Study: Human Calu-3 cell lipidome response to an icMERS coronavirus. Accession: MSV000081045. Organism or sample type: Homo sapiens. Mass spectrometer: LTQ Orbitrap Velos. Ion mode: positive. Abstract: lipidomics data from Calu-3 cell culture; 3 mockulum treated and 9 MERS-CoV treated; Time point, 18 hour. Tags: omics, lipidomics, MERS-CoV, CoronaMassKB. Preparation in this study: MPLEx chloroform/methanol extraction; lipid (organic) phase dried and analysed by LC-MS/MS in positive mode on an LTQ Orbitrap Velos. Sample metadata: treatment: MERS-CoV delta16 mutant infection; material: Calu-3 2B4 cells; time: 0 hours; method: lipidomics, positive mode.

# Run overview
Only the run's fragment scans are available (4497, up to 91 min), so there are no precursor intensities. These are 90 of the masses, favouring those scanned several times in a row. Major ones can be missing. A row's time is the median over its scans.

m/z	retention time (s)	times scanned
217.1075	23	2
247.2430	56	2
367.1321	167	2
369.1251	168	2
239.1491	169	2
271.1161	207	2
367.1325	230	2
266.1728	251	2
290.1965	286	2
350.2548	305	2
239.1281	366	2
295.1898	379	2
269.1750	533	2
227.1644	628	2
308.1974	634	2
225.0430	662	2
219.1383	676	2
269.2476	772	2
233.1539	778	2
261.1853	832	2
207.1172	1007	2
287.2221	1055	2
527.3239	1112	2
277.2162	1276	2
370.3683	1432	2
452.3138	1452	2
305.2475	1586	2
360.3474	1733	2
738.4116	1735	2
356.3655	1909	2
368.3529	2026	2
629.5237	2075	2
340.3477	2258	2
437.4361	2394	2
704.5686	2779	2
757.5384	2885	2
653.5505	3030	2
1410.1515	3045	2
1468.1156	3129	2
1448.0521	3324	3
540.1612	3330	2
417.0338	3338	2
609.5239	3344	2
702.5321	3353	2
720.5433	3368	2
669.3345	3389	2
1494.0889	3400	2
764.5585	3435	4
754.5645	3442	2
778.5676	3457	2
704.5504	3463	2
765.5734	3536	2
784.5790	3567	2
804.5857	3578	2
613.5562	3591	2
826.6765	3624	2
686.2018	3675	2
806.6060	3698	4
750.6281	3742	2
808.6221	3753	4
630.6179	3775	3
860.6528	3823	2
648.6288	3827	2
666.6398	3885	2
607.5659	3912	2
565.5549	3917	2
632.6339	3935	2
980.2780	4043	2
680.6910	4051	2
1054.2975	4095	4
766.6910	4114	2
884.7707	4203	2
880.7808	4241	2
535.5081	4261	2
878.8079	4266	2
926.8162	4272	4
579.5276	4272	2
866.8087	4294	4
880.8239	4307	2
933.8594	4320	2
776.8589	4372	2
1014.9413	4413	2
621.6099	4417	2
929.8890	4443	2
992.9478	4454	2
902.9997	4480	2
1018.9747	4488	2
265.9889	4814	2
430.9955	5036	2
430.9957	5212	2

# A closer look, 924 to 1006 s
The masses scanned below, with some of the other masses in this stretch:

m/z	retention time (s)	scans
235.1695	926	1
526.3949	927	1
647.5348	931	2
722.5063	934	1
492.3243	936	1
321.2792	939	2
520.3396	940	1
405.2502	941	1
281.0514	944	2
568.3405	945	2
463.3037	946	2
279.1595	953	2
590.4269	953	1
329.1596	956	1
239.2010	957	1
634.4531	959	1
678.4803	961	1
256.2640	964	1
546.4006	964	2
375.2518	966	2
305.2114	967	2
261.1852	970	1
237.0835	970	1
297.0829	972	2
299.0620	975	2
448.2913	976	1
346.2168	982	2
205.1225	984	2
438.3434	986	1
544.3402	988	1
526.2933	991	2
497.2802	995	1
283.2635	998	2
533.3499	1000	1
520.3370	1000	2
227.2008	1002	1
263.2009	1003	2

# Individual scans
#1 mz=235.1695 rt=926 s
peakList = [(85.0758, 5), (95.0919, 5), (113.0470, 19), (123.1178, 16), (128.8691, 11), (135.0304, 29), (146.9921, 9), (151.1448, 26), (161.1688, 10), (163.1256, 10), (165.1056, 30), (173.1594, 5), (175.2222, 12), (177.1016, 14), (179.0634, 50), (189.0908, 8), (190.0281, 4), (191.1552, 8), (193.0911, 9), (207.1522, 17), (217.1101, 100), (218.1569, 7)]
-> Ion formula probably C15H23O2+. A better scan would help confirm this. Much of the strong signal is not assigned to this ion.

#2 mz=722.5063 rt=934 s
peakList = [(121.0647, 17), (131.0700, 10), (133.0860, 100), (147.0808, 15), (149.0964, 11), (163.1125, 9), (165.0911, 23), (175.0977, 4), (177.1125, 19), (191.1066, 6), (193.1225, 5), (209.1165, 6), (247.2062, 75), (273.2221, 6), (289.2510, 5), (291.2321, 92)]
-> [M+NH4]+ of C37H68O12; a weak lead is CCCCCCCCCc1ccc(OCCOCCOCCOCCOCCOCCOCCOCCOCCOCCOCCO)cc1 or something close to it. (p = 0.53).
Peak formulas, by exact mass: 291.2321 C19H31O2+ | 273.2221 C19H29O+ | 247.2062 C17H27O+ | 209.1165 C12H17O3+ | 193.1225 C12H17O2+ | 191.1066 C12H15O2+ | 177.1125 C8H17O4+ | 175.0977 C8H15O4+ | 165.0911 C10H13O2+ | 163.1125 C11H15O+ | 149.0964 C10H13O+ | 147.0808 C10H11O+ | 133.0860 C6H13O3+ | 131.0700 C6H11O3+ | 121.0647 C8H9O+
Structure candidates for C37H68O12 [M+NH4]+, most likely first: CCCCCCCCCc1ccc(OCCOCCOCCOCCOCCOCCOCCOCCOCCOCCOCCO)cc1 (0.39) | CCCCCCC(C)(C)c1ccc(OCCOCCOCCOCCOCCOCCOCCOCCOCCOCCOCCO)cc1 (0.05) | CCC(C)CCC(CC)c1ccc(OCCOCCOCCOCCOCCOCCOCCOCCOCCOCCOCCO)cc1 (0.05) | CCCCCC(C)(CC)c1ccc(OCCOCCOCCOCCOCCOCCOCCOCCOCCOCCOCCO)cc1 (0.04) | something else (0.47)

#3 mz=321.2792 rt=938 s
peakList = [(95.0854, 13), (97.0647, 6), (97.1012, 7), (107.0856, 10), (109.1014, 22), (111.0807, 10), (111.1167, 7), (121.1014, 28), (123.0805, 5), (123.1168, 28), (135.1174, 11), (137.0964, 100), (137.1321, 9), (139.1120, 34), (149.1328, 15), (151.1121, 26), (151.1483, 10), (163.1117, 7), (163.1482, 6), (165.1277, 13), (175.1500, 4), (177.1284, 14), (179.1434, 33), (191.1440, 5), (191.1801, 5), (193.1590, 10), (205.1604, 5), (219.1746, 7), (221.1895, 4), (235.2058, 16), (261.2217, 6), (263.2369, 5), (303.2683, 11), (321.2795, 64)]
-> Ion C21H37O2+, likely [M+H]+ of C21H36O2; structure open. (p = 0.76).
Peak formulas, by exact mass: 321.2795 C21H37O2+ precursor | 303.2683 C21H35O+ loss of H2O | 263.2369 C18H31O+ loss of C3H6O | 261.2217 C18H29O+ loss of C3H8O | 235.2058 C16H27O+ loss of C5H10O | 221.1895 C15H25O+ | 219.1746 C15H23O+ | 193.1590 C13H21O+ | 191.1801 C14H23+ | 191.1440 C13H19O+ | 179.1434 C12H19O+ | 177.1284 C12H17O+ | 165.1277 C11H17O+ | 163.1482 C12H19+ | 163.1117 C11H15O+ | 151.1483 C11H19+ | 151.1121 C10H15O+ | 149.1328 C11H17+ | 139.1120 C9H15O+ | 137.1321 C10H17+ | 137.0964 C9H13O+ | 135.1174 C10H15+ | 123.1168 C9H15+ | 123.0805 C8H11O+ | 121.1014 C9H13+ | 111.1167 C8H15+ | 111.0807 C7H11O+ | 109.1014 C8H13+ | 107.0856 C8H11+ | 97.1012 C7H13+ | 97.0647 C6H9O+ | 95.0854 C7H11+

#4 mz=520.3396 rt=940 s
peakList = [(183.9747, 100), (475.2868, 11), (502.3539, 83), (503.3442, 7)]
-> Ion formula probably C26H51NO7P+. This ion alone may not settle the call. Much of the strong signal is not assigned to this ion.

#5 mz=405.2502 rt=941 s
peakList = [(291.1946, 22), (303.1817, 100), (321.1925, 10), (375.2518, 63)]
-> Ranked ion formulas (unconfirmed): C21H33N4O4+, score 0.35.

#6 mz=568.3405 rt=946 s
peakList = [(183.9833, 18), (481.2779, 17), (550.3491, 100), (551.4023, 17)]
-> Composition C30H51NO7P+; not identified further. A better scan would help confirm this. Much of the strong signal is not assigned to this ion.

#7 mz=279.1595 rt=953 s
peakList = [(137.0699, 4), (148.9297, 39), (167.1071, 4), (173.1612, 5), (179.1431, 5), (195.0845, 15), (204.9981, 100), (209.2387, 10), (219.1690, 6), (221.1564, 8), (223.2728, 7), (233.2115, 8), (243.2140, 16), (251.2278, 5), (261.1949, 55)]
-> Composition C16H23O4+; not identified further. A better scan would help confirm this. Much of the strong signal is not assigned to this ion.

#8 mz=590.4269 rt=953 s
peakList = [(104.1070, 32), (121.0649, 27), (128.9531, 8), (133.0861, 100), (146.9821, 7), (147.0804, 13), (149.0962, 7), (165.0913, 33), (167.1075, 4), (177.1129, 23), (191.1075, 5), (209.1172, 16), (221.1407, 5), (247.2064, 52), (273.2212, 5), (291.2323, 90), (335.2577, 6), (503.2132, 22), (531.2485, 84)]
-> Composition C31H60NO9+; not identified further. (p = 0.98).
Peak formulas, by exact mass: 291.2323 C19H31O2+ | 273.2212 C19H29O+ | 247.2064 C17H27O+ | 209.1172 C12H17O3+ | 191.1075 C12H15O2+ | 167.1075 C10H15O2+ | 165.0913 C10H13O2+ | 149.0962 C10H13O+ | 147.0804 C10H11O+ | 121.0649 C8H9O+

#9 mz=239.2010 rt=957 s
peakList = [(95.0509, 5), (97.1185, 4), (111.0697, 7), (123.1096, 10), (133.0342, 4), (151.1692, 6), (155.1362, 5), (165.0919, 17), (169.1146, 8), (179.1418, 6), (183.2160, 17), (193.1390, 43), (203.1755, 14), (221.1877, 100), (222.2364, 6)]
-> Composition C15H27O2+; not identified further. A better scan would help confirm this. Much of the strong signal is not assigned to this ion.

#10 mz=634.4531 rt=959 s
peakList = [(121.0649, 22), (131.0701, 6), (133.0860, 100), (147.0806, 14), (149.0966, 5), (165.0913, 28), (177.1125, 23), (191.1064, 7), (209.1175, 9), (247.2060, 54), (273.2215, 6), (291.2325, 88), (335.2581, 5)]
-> [M+NH4]+ of C33H60O10; best candidate, uncertain: Nonoxynol-9, CCCCCCCCCc1ccc(OCCOCCOCCOCCOCCOCCOCCOCCOCCO)cc1. (p = 0.52). Likely class: Phenol ethers.
Peak formulas, by exact mass: 335.2581 C21H35O3+ | 291.2325 C19H31O2+ | 273.2215 C19H29O+ | 247.2060 C17H27O+ | 209.1175 C12H17O3+ | 191.1064 C12H15O2+ | 177.1125 C8H17O4+ | 165.0913 C10H13O2+ | 149.0966 C10H13O+ | 147.0806 C10H11O+ | 133.0860 C6H13O3+ | 131.0701 C6H11O3+ | 121.0649 C8H9O+
Structure candidates for C33H60O10 [M+NH4]+, most likely first: Nonoxynol-9, CCCCCCCCCc1ccc(OCCOCCOCCOCCOCCOCCOCCOCCOCCO)cc1 (0.52) | CCC(C)CCC(CC)c1ccc(OCCOCCOCCOCCOCCOCCOCCOCCOCCO)cc1 (0.07) | CCC(C)CC(C)(CC)c1ccc(OCCOCCOCCOCCOCCOCCOCCOCCOCCO)cc1 (0.06) | CCCCCCC(C)(C)c1ccc(OCCOCCOCCOCCOCCOCCOCCOCCOCCO)cc1 (0.05) | something else (0.30)

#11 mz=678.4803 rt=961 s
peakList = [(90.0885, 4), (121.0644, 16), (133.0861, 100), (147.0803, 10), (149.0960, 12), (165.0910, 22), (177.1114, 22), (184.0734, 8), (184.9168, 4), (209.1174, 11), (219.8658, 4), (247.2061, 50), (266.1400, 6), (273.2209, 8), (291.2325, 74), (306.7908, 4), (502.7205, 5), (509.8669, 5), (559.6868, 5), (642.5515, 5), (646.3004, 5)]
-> [M+NH4]+ of C35H64O11; a weak lead is CCCCCCCCCc1ccc(OCCOCCOCCOCCOCCOCCOCCOCCOCCOCCO)cc1 or something close to it. (p = 0.52).
Peak formulas, by exact mass: 291.2325 C19H31O2+ | 273.2209 C19H29O+ | 266.1400 C14H20NO4+ | 247.2061 C17H27O+ | 209.1174 C12H17O3+ | 177.1114 C8H17O4+ | 165.0910 C10H13O2+ | 149.0960 C10H13O+ | 147.0803 C10H11O+ | 133.0861 C6H13O3+ | 121.0644 C8H9O+
Structure candidates for C35H64O11 [M+NH4]+, most likely first: CCCCCCCCCc1ccc(OCCOCCOCCOCCOCCOCCOCCOCCOCCOCCO)cc1 (0.34) | CC(C)CC(C)CC(C)c1ccc(OCCOCCOCCOCCOCCOCCOCCOCCOCCOCCO)cc1 (0.06) | CCC(C)CCC(CC)c1ccc(OCCOCCOCCOCCOCCOCCOCCOCCOCCOCCO)cc1 (0.06) | CCCCCCC(C)(C)c1ccc(OCCOCCOCCOCCOCCOCCOCCOCCOCCOCCO)cc1 (0.04) | CC(C)CCCCCCc1ccc(OCCOCCOCCOCCOCCOCCOCCOCCOCCOCCO)cc1 (0.03) | something else (0.47)

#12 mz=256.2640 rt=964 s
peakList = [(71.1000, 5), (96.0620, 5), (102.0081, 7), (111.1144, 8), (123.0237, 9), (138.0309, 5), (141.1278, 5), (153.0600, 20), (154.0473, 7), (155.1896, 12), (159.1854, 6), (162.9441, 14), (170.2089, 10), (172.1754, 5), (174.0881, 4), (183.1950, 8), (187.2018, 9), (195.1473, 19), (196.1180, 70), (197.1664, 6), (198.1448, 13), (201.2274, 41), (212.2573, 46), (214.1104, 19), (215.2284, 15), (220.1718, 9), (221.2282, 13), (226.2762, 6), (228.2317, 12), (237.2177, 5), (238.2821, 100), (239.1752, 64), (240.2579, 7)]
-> Ion formula probably C16H34NO+. A better scan would help confirm this. Much of the strong signal is not assigned to this ion.

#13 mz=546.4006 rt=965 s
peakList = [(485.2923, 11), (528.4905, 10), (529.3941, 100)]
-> Composition C29H56NO8+; not identified further. A better scan would help confirm this.

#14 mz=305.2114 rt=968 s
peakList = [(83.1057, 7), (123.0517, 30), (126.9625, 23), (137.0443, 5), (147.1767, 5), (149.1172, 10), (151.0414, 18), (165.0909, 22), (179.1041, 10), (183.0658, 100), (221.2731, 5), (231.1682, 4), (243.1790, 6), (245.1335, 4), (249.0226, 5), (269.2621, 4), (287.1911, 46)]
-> Composition C19H29O3+; not identified further. A better scan would help confirm this. Much of the strong signal is not assigned to this ion.

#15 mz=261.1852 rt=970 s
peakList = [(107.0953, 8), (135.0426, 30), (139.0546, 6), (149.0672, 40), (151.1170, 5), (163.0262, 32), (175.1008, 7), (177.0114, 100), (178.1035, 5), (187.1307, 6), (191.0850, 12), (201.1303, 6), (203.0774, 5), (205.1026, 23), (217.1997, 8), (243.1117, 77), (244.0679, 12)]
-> Ion formula probably C17H25O2+. A better scan would help confirm this. Much of the strong signal is not assigned to this ion.

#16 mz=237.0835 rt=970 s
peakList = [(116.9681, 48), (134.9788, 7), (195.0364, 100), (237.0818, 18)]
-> Likely inorganic or metal-containing ion. (p = 0.93)

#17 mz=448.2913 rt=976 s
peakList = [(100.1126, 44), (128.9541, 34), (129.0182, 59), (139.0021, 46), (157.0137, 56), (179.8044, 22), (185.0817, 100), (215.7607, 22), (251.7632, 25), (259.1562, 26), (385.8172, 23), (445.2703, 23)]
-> Ion formula probably C22H42NO8+. (p = 0.64).
Peak formulas, by exact mass: 185.0817 C9H13O4+ | 157.0137 C6H5O5+ | 129.0182 C5H5O4+ | 100.1126 C6H14N+

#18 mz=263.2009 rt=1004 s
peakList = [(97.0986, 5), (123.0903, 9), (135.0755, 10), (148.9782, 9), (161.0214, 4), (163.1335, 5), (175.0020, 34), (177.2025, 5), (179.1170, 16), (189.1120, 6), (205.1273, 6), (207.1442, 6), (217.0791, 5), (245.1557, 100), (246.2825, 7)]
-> Composition C17H27O2+; not identified further. A better scan would help confirm this. Much of the strong signal is not assigned to this ion.

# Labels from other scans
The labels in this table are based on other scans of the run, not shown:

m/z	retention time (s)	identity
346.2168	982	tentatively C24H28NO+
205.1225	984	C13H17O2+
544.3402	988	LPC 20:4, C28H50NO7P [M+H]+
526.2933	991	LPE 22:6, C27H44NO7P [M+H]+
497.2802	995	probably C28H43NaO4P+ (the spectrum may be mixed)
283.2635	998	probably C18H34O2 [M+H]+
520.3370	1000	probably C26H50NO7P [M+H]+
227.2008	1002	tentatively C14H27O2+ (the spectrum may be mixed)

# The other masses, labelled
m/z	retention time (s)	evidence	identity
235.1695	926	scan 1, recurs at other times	tentatively C15H23O2+ (the spectrum may be mixed) (perhaps background, or a peak's tail)
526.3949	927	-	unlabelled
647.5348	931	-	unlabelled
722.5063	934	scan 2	tentatively CCCCCCCCCc1ccc(OCCOCCOCCOCCOCCOCCOCCOCCOCCOCCOCCO)cc1 or an isomer, C37H68O12 [M+NH4]+, usually a lab contaminant
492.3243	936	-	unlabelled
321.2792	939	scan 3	probably C21H36O2 [M+H]+
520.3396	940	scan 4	tentatively C26H51NO7P+ (the spectrum may be mixed)
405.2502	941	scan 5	unlabelled
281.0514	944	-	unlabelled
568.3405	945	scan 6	probably C30H51NO7P+ (the spectrum may be mixed)
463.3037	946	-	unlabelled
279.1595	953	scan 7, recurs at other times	probably C16H23O4+ (the spectrum may be mixed) (perhaps background, or a peak's tail)
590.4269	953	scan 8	C31H60NO9+
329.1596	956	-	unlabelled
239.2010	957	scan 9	probably C15H27O2+ (the spectrum may be mixed)
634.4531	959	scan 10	tentatively Nonoxynol-9, C33H60O10 [M+NH4]+, usually a lab contaminant
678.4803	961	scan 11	tentatively CCCCCCCCCc1ccc(OCCOCCOCCOCCOCCOCCOCCOCCOCCOCCO)cc1 or an isomer, C35H64O11 [M+NH4]+, usually a lab contaminant
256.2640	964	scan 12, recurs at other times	tentatively C16H34NO+ (the spectrum may be mixed) (perhaps background, or a peak's tail)
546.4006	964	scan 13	probably C29H56NO8+
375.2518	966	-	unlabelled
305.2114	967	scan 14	probably C19H29O3+ (the spectrum may be mixed)
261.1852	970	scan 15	tentatively C17H25O2+ (the spectrum may be mixed)
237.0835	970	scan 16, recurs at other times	probably an inorganic or metal-containing ion (perhaps background, or a peak's tail)
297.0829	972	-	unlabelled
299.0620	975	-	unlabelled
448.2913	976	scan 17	tentatively C22H42NO8+
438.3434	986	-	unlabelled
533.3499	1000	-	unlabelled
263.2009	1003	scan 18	probably C17H27O2+ (the spectrum may be mixed)